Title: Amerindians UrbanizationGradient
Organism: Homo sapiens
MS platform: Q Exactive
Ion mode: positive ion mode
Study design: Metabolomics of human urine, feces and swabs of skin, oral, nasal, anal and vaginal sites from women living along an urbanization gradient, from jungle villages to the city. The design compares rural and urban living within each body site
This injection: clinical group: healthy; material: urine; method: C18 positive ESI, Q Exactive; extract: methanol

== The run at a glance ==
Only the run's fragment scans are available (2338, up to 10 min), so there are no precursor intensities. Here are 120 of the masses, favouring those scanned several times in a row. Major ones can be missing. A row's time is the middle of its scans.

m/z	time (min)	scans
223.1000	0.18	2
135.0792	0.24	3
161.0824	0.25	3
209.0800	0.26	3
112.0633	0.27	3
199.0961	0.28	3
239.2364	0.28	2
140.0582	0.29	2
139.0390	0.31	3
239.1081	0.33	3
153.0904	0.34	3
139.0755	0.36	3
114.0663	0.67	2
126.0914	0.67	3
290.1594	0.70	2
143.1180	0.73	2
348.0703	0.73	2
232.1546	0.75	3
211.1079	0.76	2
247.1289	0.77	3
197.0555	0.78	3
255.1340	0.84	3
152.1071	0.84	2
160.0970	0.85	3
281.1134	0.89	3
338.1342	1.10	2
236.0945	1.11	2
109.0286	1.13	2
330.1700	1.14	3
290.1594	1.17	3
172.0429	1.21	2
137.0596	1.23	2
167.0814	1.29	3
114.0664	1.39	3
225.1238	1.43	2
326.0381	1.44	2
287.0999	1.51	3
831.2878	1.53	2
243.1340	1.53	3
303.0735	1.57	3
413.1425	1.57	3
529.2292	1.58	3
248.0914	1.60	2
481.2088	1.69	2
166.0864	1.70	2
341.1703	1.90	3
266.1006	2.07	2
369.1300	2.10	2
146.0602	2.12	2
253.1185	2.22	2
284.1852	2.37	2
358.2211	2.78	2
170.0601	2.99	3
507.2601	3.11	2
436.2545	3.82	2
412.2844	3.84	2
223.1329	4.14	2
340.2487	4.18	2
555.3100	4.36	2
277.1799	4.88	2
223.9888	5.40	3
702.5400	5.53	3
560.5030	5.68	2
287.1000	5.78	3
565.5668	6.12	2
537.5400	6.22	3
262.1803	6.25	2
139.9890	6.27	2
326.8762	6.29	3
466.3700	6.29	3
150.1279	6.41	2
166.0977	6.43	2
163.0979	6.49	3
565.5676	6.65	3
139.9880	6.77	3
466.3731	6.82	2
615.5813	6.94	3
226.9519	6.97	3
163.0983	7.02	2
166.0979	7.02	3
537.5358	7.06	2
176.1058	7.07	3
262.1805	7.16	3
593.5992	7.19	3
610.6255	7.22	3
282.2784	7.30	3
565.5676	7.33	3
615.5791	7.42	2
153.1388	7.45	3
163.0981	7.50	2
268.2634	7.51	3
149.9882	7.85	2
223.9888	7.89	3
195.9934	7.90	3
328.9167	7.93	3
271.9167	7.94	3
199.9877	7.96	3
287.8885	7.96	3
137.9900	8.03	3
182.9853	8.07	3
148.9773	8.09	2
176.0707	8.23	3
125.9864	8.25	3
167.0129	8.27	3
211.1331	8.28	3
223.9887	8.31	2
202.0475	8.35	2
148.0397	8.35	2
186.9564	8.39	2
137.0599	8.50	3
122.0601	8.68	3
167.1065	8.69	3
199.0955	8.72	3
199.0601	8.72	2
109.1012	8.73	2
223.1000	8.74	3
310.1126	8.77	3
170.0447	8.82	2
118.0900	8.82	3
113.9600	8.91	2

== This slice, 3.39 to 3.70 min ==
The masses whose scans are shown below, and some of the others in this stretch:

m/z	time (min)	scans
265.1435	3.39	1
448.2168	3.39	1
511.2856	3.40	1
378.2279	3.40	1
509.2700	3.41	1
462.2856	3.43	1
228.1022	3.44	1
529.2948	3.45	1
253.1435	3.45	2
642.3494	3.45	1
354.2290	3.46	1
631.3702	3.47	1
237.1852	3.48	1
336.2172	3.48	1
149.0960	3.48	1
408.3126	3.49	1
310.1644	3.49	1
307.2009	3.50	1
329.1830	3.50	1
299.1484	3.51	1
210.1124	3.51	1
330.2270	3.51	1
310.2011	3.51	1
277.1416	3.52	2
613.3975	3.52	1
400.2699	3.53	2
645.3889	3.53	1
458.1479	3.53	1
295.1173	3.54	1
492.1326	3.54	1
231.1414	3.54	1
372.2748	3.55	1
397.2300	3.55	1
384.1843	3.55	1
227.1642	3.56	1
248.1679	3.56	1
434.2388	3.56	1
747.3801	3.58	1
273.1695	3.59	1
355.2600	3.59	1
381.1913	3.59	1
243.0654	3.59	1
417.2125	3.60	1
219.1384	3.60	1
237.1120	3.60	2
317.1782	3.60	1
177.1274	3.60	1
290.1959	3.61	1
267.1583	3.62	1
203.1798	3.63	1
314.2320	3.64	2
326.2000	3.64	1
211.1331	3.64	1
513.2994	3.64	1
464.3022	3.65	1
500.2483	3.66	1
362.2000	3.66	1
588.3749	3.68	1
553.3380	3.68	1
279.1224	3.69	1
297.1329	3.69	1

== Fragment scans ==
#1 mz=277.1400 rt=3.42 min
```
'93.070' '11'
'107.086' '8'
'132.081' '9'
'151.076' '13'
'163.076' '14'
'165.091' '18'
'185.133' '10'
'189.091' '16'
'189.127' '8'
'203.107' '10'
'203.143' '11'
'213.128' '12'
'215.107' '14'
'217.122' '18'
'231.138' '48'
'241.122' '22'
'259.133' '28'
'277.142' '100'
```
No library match. No formula scored well. By mass alone: 107.086 C8H11+, 93.070 C7H9+.

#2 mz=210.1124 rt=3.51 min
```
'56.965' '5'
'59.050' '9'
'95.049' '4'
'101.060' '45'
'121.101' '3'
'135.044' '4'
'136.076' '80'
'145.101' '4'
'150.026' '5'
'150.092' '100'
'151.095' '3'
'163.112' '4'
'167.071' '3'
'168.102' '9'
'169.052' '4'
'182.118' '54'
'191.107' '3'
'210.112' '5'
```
The ion is C11H16NO3+. Confidence 0.99.
Assigned peaks:
59.050 C3H7O+
101.060 C5H9O2+
136.076 C8H10NO+ (loss of C3H6O2)
150.092 C9H12NO+ (loss of C2H4O2)
168.102 C9H14NO2+ (loss of C2H2O)
182.118 C10H16NO2+ (loss of CO)
210.112 precursor

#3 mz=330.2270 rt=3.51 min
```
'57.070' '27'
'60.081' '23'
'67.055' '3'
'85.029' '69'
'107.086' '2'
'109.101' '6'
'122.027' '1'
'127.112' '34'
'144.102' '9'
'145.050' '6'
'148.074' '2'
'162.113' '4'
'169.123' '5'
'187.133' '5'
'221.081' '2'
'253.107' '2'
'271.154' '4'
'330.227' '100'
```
Fragments are those of a acylcarnitine. Mass fits CAR 10:1;O, C17H31NO5, as [M+H]+.
Assigned peaks:
57.070 C4H9+
60.081 C3H10N+
85.029 C4H5O2+
109.101 C8H13+
127.112 C8H15O+
144.102 C7H14NO2+
145.050 C6H9O4+
162.113 C7H16NO3+
169.123 C10H17O2+
187.133 C10H19O3+
271.154 C14H23O5+ (loss of C3H9N)
330.227 precursor

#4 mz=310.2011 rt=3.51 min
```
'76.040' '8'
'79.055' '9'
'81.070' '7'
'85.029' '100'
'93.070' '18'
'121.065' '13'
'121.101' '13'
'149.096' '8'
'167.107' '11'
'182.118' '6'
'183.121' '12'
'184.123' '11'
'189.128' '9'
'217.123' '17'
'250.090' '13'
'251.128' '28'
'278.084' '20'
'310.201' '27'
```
Lipid: CAR 10:3 (C17H27NO4, [M+H]+).
Assigned peaks:
76.040 C2H6NO2+
79.055 C6H7+
81.070 C6H9+
85.029 C4H5O2+
93.070 C7H9+
121.065 C8H9O+
121.101 C9H13+
149.096 C10H13O+
167.107 C10H15O2+
182.118 C10H16NO2+
189.128 C13H17O+
217.123 C14H17O2+
251.128 C14H19O4+ (loss of C3H9N)
310.201 precursor

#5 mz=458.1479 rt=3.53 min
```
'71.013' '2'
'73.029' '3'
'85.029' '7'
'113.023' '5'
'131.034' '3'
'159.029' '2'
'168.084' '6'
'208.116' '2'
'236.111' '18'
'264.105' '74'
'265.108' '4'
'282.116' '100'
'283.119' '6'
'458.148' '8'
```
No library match. Ranked ion formulas (unconfirmed): C20H28NO9S+, score 0.40. Mass differences fit C6H8O6 to 282.116. By mass alone: 113.023 C5H5O3+, 85.029 C4H5O2+.

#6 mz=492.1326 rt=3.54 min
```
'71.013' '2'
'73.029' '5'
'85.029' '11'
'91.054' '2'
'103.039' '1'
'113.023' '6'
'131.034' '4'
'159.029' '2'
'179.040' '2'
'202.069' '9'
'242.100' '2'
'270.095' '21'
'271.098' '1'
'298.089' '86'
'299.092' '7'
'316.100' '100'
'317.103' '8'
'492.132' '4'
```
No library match. Ranked ion formulas (unconfirmed): C23H26NO9S+, score 0.21. Mass differences fit C6H8O6 to 316.100. By mass alone: 113.023 C5H5O3+, 85.029 C4H5O2+.

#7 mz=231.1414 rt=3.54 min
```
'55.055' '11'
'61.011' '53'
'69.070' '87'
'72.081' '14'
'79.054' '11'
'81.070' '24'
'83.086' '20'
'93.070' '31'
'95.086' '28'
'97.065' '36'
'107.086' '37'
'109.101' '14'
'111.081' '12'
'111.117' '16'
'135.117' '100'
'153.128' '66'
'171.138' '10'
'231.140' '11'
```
The ion is C12H23O2S+. Confidence 0.99.
Assigned peaks:
55.055 C4H7+
61.011 C2H5S+
69.070 C5H9+
79.054 C6H7+
81.070 C6H9+
83.086 C6H11+
93.070 C7H9+
95.086 C7H11+
97.065 C6H9O+
107.086 C8H11+
109.101 C8H13+
111.081 C7H11O+
111.117 C8H15+
135.117 C10H15+
153.128 C10H17O+ (loss of C2H6OS)
171.138 C10H19O2+ (loss of C2H4S)
231.140 precursor

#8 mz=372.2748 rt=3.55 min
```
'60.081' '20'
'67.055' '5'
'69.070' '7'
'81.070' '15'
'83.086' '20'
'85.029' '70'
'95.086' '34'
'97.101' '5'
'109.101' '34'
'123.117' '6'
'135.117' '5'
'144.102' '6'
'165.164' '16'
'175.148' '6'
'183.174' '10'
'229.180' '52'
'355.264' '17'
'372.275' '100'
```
Lipid: CAR 13:1;O (C20H37NO5, [M+H]+).
Assigned peaks:
60.081 C3H10N+
67.055 C5H7+
69.070 C5H9+
81.070 C6H9+
83.086 C6H11+
85.029 C4H5O2+
95.086 C7H11+
97.101 C7H13+
109.101 C8H13+
123.117 C9H15+
135.117 C10H15+
144.102 C7H14NO2+
165.164 C12H21+
175.148 C13H19+
183.174 C12H23O+
229.180 C13H25O3+
372.275 precursor

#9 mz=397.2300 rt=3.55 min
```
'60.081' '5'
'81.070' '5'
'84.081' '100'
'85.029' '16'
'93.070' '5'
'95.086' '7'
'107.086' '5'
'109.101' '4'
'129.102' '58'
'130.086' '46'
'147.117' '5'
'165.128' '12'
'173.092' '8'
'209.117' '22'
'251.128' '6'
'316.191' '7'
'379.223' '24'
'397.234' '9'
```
C20H33N2O6+; most likely C20H32N2O6 as [M+H]+. No structure assigned. Confidence 0.70.
Assigned peaks:
60.081 C3H10N+
81.070 C6H9+
84.081 C5H10N+
85.029 C4H5O2+
93.070 C7H9+
95.086 C7H11+
107.086 C8H11+
109.101 C8H13+
129.102 C6H13N2O+
130.086 C6H12NO2+
147.117 C11H15+
165.128 C11H17O+
173.092 C7H13N2O3+
209.117 C12H17O3+
251.128 C14H19O4+
316.191 C19H26NO3+
379.223 C20H31N2O5+ (loss of H2O)
397.234 precursor

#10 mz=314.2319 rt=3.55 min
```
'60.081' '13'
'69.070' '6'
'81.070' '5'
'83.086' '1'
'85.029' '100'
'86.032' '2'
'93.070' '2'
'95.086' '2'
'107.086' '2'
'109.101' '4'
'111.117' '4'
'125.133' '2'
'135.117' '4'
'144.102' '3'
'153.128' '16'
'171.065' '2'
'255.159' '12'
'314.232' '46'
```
Lipid: CAR 10:1 (C17H31NO4, [M+H]+).
Assigned peaks:
60.081 C3H10N+
69.070 C5H9+
81.070 C6H9+
85.029 C4H5O2+
109.101 C8H13+
135.117 C10H15+
153.128 C10H17O+
255.159 C14H23O4+ (loss of C3H9N)
314.232 precursor

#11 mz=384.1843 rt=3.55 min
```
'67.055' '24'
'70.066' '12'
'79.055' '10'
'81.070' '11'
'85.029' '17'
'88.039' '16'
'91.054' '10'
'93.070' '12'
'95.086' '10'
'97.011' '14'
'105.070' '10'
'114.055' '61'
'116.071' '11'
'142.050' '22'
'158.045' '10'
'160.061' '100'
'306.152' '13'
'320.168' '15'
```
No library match. Ranked ion formulas (unconfirmed): C19H30NO5S+, score 0.76. If right, neutral C19H29NO5S, [M+H]+. Assuming C19H30NO5S+: fragment formulas: 320.168 C18H26NO2S+, 306.152 C17H24NO2S+, 160.061 C6H10NO4+, 158.045 C6H8NO4+, 142.050 C6H8NO3+, 116.071 C5H10NO2+, 114.055 C5H8NO2+, 105.070 C8H9+, 97.011 C5H5S+, 95.086 C7H11+, 93.070 C7H9+, 91.054 C7H7+, 88.039 C3H6NO2+, 85.029 C4H5O2+, 81.070 C6H9+, 79.055 C6H7+, 70.066 C4H8N+, 67.055 C5H7+. Mass differences fit CH2O2 + H2O to 320.168.

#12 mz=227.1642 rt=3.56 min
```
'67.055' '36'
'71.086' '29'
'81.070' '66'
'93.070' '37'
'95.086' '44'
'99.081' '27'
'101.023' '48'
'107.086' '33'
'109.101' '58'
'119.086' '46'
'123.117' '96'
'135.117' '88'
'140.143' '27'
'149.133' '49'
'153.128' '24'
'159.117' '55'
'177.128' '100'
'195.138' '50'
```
C13H23O3+; most likely C13H22O3 as [M+H]+. No structure assigned. Confidence 0.97.
Assigned peaks:
67.055 C5H7+
71.086 C5H11+
81.070 C6H9+
93.070 C7H9+
95.086 C7H11+
99.081 C6H11O+
101.023 C4H5O3+
107.086 C8H11+
109.101 C8H13+
119.086 C9H11+
123.117 C9H15+
135.117 C10H15+ (loss of C3H8O3)
149.133 C11H17+ (loss of C2H6O3)
153.128 C10H17O+ (loss of C3H6O2)
159.117 C12H15+
177.128 C12H17O+
195.138 C12H19O2+ (loss of CH4O)

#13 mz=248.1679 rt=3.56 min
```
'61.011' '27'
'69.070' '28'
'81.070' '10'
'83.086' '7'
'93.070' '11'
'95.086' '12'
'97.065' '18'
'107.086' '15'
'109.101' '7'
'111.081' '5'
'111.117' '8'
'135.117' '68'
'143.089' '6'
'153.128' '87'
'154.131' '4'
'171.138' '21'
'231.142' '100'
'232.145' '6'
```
The ion is C12H26NO2S+. Confidence 0.98.
Assigned peaks:
61.011 C2H5S+
69.070 C5H9+
81.070 C6H9+
83.086 C6H11+
93.070 C7H9+
95.086 C7H11+
97.065 C6H9O+
107.086 C8H11+
109.101 C8H13+
111.081 C7H11O+
111.117 C8H15+
135.117 C10H15+
143.089 C8H15S+
153.128 C10H17O+
171.138 C10H19O2+ (loss of C2H7NS)
231.142 C12H23O2S+ (loss of NH3)

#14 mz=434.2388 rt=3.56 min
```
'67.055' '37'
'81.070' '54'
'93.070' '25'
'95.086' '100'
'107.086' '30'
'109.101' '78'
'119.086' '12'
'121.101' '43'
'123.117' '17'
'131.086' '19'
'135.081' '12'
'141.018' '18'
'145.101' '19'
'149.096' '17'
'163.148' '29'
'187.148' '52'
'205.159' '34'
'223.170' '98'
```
C20H36NO9+; most likely C20H32O9 as [M+NH4]+. No structure assigned. Confidence 0.98.
Assigned peaks:
67.055 C5H7+
81.070 C6H9+
93.070 C7H9+
95.086 C7H11+
107.086 C8H11+
109.101 C8H13+
119.086 C9H11+
121.101 C9H13+
123.117 C9H15+
131.086 C10H11+
135.081 C9H11O+
141.018 C6H5O4+
145.101 C11H13+
149.096 C10H13O+
163.148 C12H19+
187.148 C14H19+
205.159 C14H21O+
223.170 C14H23O2+

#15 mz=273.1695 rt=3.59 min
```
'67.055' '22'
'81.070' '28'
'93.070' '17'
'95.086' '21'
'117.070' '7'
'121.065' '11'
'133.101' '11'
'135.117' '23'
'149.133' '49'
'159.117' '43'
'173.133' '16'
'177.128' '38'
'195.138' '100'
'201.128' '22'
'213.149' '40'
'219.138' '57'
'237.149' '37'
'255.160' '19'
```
C14H25O5+; most likely C14H24O5 as [M+H]+. No structure assigned. Confidence 0.88.
Chance of each structure for C14H24O5 [M+H]+:
8-[5-(carboxymethyl)oxolan-2-yl]octanoic acid, O=C(O)CCCCCCCC1CCC(CC(=O)O)O1, p=0.34
something else, p=0.66
Assigned peaks:
67.055 C5H7+
81.070 C6H9+
93.070 C7H9+
95.086 C7H11+
117.070 C9H9+
121.065 C8H9O+
133.101 C10H13+
135.117 C10H15+
149.133 C11H17+
159.117 C12H15+
173.133 C13H17+
177.128 C12H17O+
195.138 C12H19O2+ (loss of C2H6O3)
201.128 C14H17O+
213.149 C12H21O3+ (loss of C2H4O2)
219.138 C14H19O2+ (loss of 3 H2O)
237.149 C14H21O3+ (loss of 2 H2O)
255.160 C14H23O4+ (loss of H2O)

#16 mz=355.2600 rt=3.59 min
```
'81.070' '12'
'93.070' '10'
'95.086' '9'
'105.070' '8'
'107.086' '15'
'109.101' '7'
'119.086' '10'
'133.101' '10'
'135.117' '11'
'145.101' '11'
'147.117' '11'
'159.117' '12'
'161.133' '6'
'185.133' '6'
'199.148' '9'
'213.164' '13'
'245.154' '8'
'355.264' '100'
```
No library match. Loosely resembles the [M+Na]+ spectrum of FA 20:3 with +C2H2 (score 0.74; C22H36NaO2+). No formula scored well. By mass alone: 161.133 C12H17+, 159.117 C12H15+, 147.117 C11H15+, 145.101 C11H13+, 135.117 C10H15+, 133.101 C10H13+, 119.086 C9H11+, 109.101 C8H13+, 107.086 C8H11+, 105.070 C8H9+, 95.086 C7H11+, 93.070 C7H9+, 81.070 C6H9+.

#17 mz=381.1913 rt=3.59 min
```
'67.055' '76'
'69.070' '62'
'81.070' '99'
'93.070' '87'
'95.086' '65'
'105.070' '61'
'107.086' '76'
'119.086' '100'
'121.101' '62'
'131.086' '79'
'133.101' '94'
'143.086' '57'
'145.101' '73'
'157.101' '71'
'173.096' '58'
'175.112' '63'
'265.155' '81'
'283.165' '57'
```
C20H29O7+; most likely C20H28O7 as [M+H]+. No structure assigned. Confidence 0.83.
Assigned peaks:
67.055 C5H7+
69.070 C5H9+
81.070 C6H9+
93.070 C7H9+
95.086 C7H11+
105.070 C8H9+
107.086 C8H11+
119.086 C9H11+
121.101 C9H13+
131.086 C10H11+
133.101 C10H13+
143.086 C11H11+
145.101 C11H13+
157.101 C12H13+
173.096 C12H13O+
175.112 C12H15O+

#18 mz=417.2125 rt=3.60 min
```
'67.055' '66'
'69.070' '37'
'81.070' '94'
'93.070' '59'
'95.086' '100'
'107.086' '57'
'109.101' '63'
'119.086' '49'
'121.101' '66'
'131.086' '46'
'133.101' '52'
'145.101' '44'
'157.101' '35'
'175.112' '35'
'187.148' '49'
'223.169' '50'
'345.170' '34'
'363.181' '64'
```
Comes out with scan 14, and the two masses fit one molecule, C20H32O9, as [M+NH4]+ there and [M+H]+ here. So this ion is probably C20H33O9+.
Assigned peaks:
67.055 C5H7+
69.070 C5H9+
81.070 C6H9+
93.070 C7H9+
95.086 C7H11+
107.086 C8H11+
109.101 C8H13+
119.086 C9H11+
121.101 C9H13+
131.086 C10H11+
133.101 C10H13+
145.101 C11H13+
157.101 C12H13+
175.112 C12H15O+
187.148 C14H19+
223.169 C14H23O2+
345.170 C20H25O5+
363.181 C20H27O6+ (loss of 3 H2O)

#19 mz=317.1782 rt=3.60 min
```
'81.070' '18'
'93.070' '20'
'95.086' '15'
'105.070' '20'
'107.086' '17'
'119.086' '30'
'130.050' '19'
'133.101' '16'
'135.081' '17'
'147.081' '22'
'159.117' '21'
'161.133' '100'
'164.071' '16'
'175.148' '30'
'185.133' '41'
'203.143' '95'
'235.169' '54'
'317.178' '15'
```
Best ion formula, uncertain: C16H29O4S+. Possibly formed in the source. Confidence 0.51.
Assigned peaks:
81.070 C6H9+
93.070 C7H9+
95.086 C7H11+
105.070 C8H9+
107.086 C8H11+
119.086 C9H11+
133.101 C10H13+
135.081 C9H11O+
147.081 C10H11O+
159.117 C12H15+
161.133 C12H17+
175.148 C13H19+
185.133 C14H17+
203.143 C14H19O+
235.169 C15H23O2+
317.178 precursor

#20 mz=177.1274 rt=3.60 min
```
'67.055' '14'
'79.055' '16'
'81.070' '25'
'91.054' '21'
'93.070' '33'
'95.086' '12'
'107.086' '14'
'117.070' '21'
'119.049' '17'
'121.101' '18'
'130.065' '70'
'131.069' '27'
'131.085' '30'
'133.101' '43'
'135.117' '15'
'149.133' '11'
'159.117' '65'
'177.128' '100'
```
The ion is C12H17O+. Possibly formed in the source. Confidence 1.00.
Assigned peaks:
67.055 C5H7+
79.055 C6H7+ (loss of C6H10O)
81.070 C6H9+ (loss of C6H8O)
91.054 C7H7+ (loss of C5H10O)
93.070 C7H9+ (loss of C5H8O)
95.086 C7H11+ (loss of C5H6O)
107.086 C8H11+ (loss of C4H6O)
117.070 C9H9+ (loss of C3H8O)
119.049 C8H7O+ (loss of C4H10)
121.101 C9H13+ (loss of C3H4O)
131.085 C10H11+ (loss of C2H6O)
133.101 C10H13+ (loss of C2H4O)
135.117 C10H15+ (loss of C2H2O)
149.133 C11H17+ (loss of CO)
159.117 C12H15+ (loss of H2O)
177.128 precursor

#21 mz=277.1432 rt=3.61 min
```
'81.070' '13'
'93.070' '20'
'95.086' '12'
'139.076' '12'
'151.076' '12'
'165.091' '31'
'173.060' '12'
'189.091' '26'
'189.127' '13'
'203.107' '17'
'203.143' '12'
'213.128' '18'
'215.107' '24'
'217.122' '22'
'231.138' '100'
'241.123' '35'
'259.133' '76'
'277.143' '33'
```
C16H21O4+; most likely C16H20O4 as [M+H]+. No structure assigned. Confidence 0.82.
Chance of each structure:
CC1=C(C)C(=O)C(CCC2(C)CCC(=O)O2)=C(C)C1=O as [M+H]+, p=0.21
CC(=CCC1=C(C)C(=O)C(C)=C(C)C1=O)CCC(=O)O as [M+H]+, p=0.16
Tocopheronic acid, CC1=C(C)C(=O)C(CCC(C)(O)CCC(=O)O)=C(C)C1=O as [M+H-H2O]+, p=0.07
something else, p=0.56
Assigned peaks:
81.070 C6H9+
93.070 C7H9+
95.086 C7H11+
139.076 C8H11O2+
151.076 C9H11O2+
165.091 C10H13O2+
173.060 C11H9O2+
189.091 C12H13O2+ (loss of C4H8O2)
189.127 C13H17O+ (loss of C3H4O3)
203.107 C13H15O2+ (loss of C3H6O2)
203.143 C14H19O+ (loss of C2H2O3)
213.128 C15H17O+ (loss of CH2O2 + H2O)
215.107 C14H15O2+ (loss of C2H6O2)
217.122 C14H17O2+ (loss of C2H4O2)
231.138 C15H19O2+ (loss of CH2O2)
241.123 C16H17O2+ (loss of 2 H2O)
259.133 C16H19O3+ (loss of H2O)
277.143 precursor

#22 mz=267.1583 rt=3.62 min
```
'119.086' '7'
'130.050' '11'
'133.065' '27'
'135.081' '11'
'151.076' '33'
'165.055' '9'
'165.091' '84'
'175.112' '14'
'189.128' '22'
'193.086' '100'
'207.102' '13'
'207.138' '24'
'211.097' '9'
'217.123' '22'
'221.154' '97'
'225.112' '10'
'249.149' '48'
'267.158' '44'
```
The ion is C15H23O4+. Confidence 1.00.
Assigned peaks:
119.086 C9H11+
133.065 C9H9O+
135.081 C9H11O+
151.076 C9H11O2+
165.055 C9H9O3+
165.091 C10H13O2+
175.112 C12H15O+ (loss of C3H8O3)
189.128 C13H17O+ (loss of C2H6O3)
193.086 C11H13O3+ (loss of C4H10O)
207.102 C12H15O3+ (loss of C3H8O)
207.138 C13H19O2+ (loss of C2H4O2)
211.097 C11H15O4+ (loss of C4H8)
217.123 C14H17O2+
221.154 C14H21O2+ (loss of CH2O2)
225.112 C12H17O4+ (loss of C3H6)
249.149 C15H21O3+ (loss of H2O)
267.158 precursor

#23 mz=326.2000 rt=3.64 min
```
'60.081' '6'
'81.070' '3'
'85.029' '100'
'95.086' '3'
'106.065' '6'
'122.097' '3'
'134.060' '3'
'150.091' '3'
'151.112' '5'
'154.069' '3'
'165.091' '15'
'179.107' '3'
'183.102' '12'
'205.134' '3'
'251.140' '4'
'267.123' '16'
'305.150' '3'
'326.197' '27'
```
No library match. No formula scored well. By mass alone: 106.065 C7H8N+, 85.029 C4H5O2+, 60.081 C3H10N+. Possible markers: 85.029 (the acylcarnitine marker).

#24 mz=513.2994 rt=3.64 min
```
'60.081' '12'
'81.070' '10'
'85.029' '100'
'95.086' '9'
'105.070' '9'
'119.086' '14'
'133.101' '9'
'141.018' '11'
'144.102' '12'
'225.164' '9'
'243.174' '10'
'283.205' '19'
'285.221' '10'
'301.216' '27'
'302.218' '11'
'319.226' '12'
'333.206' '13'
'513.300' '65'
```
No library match. Ranked ion formulas (unconfirmed): C26H45N2O6S+, score 0.32. By mass alone: 133.101 C10H13+, 119.086 C9H11+, 105.070 C8H9+, 95.086 C7H11+, 85.029 C4H5O2+, 81.070 C6H9+, 60.081 C3H10N+. Possible markers: 85.029 (the acylcarnitine marker).

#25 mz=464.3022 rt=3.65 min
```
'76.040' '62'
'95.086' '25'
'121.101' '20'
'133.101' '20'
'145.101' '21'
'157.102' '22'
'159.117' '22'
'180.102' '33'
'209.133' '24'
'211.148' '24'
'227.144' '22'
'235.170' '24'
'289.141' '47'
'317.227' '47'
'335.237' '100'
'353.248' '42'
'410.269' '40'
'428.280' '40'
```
Tentatively 7-oxo-glycodeoxycholate, CC(CCC(=O)NCC(=O)O)C1CCC2C3C(=O)CC4CC(O)CCC4(C)C3CC(O)C12C or a related isomer (C26H41NO6, [M+H]+). Confidence 0.51.
Chance of each structure for C26H41NO6 [M+H]+:
7-oxo-glycodeoxycholate, CC(CCC(=O)NCC(=O)O)C1CCC2C3C(=O)CC4CC(O)CCC4(C)C3CC(O)C12C, p=0.16
something else, p=0.84
Assigned peaks:
76.040 C2H6NO2+
95.086 C7H11+
121.101 C9H13+
133.101 C10H13+
145.101 C11H13+
157.102 C12H13+
159.117 C12H15+
180.102 C10H14NO2+
209.133 C16H17+
211.148 C16H19+
227.144 C16H19O+
235.170 C15H23O2+
317.227 C24H29+
335.237 C24H31O+
353.248 C24H33O2+
410.269 C26H36NO3+ (loss of 3 H2O)
428.280 C26H38NO4+ (loss of 2 H2O)

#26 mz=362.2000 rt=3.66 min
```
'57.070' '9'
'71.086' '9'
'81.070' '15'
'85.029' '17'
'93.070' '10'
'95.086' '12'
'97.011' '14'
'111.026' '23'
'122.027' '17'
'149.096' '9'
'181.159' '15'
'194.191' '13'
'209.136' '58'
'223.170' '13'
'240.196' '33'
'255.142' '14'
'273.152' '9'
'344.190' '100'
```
C17H32NO5S+; most likely C17H31NO5S as [M+H]+. No structure assigned. Confidence 0.85.
Assigned peaks:
57.070 C4H9+
71.086 C5H11+
81.070 C6H9+
85.029 C4H5O2+
93.070 C7H9+
95.086 C7H11+
97.011 C5H5S+
111.026 C6H7S+
122.027 C3H8NO2S+
149.096 C10H13O+
181.159 C12H21O+
194.191 C13H24N+
209.136 C13H21S+
223.170 C14H23O2+
240.196 C14H26NO2+
255.142 C14H23O2S+
273.152 C14H25O3S+ (loss of C3H7NO2)
344.190 C17H30NO4S+ (loss of H2O)

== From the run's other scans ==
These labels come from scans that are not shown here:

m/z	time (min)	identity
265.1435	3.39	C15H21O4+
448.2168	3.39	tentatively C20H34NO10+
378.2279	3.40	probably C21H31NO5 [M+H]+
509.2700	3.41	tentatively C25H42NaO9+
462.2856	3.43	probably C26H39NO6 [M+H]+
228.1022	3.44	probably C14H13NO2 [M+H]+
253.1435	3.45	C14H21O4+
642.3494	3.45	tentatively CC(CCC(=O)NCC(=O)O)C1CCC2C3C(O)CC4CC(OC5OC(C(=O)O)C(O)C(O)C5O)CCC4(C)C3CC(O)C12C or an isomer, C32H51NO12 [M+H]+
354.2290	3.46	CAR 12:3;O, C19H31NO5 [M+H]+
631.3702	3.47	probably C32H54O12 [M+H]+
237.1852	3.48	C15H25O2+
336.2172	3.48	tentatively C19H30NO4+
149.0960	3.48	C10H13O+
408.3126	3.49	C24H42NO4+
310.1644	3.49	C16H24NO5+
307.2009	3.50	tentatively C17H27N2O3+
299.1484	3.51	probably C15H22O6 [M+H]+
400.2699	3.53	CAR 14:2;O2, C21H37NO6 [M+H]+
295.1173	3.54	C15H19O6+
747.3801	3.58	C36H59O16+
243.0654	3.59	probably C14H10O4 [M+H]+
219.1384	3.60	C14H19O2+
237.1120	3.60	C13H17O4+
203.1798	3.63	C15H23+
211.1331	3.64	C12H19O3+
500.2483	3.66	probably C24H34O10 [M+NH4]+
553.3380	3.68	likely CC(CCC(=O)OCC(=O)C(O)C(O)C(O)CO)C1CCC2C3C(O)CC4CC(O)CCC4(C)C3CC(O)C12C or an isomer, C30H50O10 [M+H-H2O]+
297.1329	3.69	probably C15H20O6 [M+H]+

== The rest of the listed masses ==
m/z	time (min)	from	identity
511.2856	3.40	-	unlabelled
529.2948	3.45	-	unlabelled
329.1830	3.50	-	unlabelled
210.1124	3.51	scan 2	C11H16NO3+
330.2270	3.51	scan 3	CAR 10:1;O, C17H31NO5 [M+H]+
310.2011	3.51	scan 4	CAR 10:3, C17H27NO4 [M+H]+
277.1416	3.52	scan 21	probably C16H20O4 [M+H]+
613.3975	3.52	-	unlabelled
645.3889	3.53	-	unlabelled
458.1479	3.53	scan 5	unlabelled
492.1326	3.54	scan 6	unlabelled
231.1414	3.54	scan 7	C12H23O2S+
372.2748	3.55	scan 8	CAR 13:1;O, C20H37NO5 [M+H]+
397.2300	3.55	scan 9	probably C20H32N2O6 [M+H]+
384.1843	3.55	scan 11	unlabelled
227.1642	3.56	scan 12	probably C13H22O3 [M+H]+
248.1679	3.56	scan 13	C12H26NO2S+
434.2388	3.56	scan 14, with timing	probably [M+NH4]+ of the molecule that gives 417.2125 (C20H32O9)
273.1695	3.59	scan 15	probably C14H24O5 [M+H]+
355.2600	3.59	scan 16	unlabelled
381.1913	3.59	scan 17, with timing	probably [M+H-2H2O]+ of the molecule that gives 417.2125 (C20H32O9)
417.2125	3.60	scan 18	probably C20H32O9 [M+H]+
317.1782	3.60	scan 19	tentatively C16H29O4S+
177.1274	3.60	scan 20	C12H17O+
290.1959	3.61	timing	probably [M+NH4]+ of the molecule that gives 273.1695 (C14H24O5)
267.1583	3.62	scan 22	C15H23O4+
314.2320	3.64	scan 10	CAR 10:1, C17H31NO4 [M+H]+
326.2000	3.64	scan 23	unlabelled
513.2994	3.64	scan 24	unlabelled
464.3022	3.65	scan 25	tentatively 7-oxo-glycodeoxycholate or an isomer, C26H41NO6 [M+H]+
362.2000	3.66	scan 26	probably C17H31NO5S [M+H]+
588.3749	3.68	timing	probably [M+NH4]+ of the molecule that gives 553.3380 (C30H50O10)
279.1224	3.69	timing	probably [M+H-H2O]+ of the molecule that gives 297.1329 (C15H20O6)

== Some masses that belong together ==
- At 3.59 min, 2 masses probably come from one molecule, C14H24O5: 273.1695 [M+H]+ and 290.1959 [M+NH4]+.
- At 3.60 min, 3 masses probably come from one molecule, C20H32O9: 417.2125 [M+H]+, 434.2388 [M+NH4]+ and 381.1913 [M+H-2H2O]+.
- At 3.68 min, 2 masses probably come from one molecule, likely CC(CCC(=O)OCC(=O)C(O)C(O)C(O)CO)C1CCC2C3C(O)CC4CC(O)CCC4(C)C3CC(O)C12C or an isomer (C30H50O10): 553.3380 [M+H-H2O]+ and 588.3749 [M+NH4]+.
- At 3.69 min, 2 masses probably come from one molecule, C15H20O6: 297.1329 [M+H]+ and 279.1224 [M+H-H2O]+.